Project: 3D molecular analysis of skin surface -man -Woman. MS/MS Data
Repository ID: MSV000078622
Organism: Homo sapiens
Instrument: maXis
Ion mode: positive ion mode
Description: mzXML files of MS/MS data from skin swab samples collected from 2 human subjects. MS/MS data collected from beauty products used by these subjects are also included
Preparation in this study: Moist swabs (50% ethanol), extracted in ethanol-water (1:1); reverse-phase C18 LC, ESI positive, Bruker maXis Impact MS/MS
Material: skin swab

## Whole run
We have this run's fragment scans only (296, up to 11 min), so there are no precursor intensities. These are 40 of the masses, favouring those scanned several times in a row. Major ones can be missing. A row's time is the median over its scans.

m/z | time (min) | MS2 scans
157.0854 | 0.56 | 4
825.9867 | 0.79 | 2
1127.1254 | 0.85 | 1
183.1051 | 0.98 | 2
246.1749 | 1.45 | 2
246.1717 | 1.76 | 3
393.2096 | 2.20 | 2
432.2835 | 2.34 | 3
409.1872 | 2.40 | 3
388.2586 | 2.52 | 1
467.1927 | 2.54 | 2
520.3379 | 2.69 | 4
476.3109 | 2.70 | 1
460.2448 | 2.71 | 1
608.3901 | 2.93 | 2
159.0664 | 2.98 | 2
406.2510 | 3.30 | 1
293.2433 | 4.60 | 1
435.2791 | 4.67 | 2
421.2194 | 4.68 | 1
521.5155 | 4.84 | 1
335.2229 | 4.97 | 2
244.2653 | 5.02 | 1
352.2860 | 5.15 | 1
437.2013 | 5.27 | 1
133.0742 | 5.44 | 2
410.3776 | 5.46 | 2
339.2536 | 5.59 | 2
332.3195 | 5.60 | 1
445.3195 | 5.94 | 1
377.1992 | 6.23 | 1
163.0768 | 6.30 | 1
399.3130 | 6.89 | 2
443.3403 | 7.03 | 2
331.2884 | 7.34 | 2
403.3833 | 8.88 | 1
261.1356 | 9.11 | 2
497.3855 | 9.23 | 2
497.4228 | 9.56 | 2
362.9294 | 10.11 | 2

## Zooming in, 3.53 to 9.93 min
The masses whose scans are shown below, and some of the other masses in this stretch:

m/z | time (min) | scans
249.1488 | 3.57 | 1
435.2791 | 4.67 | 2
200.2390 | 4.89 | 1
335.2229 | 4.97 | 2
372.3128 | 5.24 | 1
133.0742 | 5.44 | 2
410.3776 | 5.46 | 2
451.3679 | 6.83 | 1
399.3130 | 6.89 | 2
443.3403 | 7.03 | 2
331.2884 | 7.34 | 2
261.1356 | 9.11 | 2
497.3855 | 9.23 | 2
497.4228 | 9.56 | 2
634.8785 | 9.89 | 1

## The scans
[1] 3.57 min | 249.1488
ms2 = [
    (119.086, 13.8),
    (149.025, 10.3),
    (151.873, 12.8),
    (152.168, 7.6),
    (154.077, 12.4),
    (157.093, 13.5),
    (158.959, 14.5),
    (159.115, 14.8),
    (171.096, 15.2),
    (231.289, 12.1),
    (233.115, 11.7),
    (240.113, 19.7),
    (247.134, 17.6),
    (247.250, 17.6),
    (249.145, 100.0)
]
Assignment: Best ion formula, uncertain: C13H22NaO3+. Another ion of the same compound would help confirm this.

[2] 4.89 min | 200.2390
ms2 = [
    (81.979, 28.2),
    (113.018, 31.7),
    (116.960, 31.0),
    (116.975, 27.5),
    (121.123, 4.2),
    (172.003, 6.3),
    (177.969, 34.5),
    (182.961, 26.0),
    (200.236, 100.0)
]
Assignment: Best ion formula, uncertain: C13H30N+. This scan alone may not settle the call. Much of the strong signal is not assigned to this ion.

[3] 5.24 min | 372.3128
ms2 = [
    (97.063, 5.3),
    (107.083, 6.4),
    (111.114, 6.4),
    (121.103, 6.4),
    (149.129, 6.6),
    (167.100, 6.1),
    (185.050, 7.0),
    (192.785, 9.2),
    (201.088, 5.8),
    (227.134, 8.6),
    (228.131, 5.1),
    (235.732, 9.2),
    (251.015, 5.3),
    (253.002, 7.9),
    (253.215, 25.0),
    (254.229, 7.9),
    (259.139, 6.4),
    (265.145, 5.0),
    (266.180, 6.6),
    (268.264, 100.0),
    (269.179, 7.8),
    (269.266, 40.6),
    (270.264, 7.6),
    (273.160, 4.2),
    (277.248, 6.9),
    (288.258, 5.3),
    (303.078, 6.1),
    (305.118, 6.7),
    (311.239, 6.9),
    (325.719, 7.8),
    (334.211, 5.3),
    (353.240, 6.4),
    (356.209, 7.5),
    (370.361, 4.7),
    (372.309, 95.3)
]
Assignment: Best ion formula, uncertain: C21H42NO4+.
Possible structures for C21H38O4 [M+NH4]+ (probability): CCCCCC(C)(O)CCC1CCC(=O)C1CCCCCCC(=O)O: 22%; not listed: 78%

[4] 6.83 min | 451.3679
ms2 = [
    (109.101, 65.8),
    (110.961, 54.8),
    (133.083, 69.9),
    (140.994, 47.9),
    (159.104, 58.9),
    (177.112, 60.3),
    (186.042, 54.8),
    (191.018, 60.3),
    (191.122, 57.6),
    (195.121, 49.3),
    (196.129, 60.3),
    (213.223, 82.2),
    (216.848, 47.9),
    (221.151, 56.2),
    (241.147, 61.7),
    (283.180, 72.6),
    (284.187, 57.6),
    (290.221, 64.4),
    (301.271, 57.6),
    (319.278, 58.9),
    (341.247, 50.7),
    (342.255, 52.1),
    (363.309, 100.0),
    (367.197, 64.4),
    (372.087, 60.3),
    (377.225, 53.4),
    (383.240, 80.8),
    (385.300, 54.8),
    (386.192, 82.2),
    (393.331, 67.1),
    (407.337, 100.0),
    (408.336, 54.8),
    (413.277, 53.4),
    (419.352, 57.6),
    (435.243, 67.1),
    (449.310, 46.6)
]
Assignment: Best ion formula, uncertain: C24H51O7+. This scan alone may not settle the call. Much of the strong signal is not assigned to this ion.

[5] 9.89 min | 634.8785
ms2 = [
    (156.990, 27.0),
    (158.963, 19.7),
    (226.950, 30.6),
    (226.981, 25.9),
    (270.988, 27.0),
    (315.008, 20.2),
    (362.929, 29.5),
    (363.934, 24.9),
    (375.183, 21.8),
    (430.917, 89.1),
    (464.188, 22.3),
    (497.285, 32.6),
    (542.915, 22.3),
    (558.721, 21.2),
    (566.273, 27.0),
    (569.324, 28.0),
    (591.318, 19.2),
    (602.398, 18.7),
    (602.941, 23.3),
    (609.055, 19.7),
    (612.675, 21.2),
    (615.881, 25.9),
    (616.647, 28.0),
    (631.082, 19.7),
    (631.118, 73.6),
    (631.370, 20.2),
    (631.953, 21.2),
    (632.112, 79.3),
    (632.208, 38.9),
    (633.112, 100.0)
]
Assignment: Likely salt cluster ion. This scan alone may not settle the call.

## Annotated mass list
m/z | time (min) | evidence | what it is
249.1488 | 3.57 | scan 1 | tentatively C13H22NaO3+
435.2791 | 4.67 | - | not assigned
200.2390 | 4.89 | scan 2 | tentatively C13H30N+ (the spectrum may be mixed)
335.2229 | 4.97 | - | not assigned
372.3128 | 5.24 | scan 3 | tentatively C21H42NO4+
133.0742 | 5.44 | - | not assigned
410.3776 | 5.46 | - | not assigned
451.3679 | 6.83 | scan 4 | tentatively C24H51O7+ (the spectrum may be mixed)
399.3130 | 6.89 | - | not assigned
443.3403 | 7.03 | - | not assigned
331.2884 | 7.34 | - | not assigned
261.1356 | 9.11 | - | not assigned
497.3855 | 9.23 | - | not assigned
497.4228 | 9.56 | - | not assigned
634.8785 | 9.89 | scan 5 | probably a salt cluster ion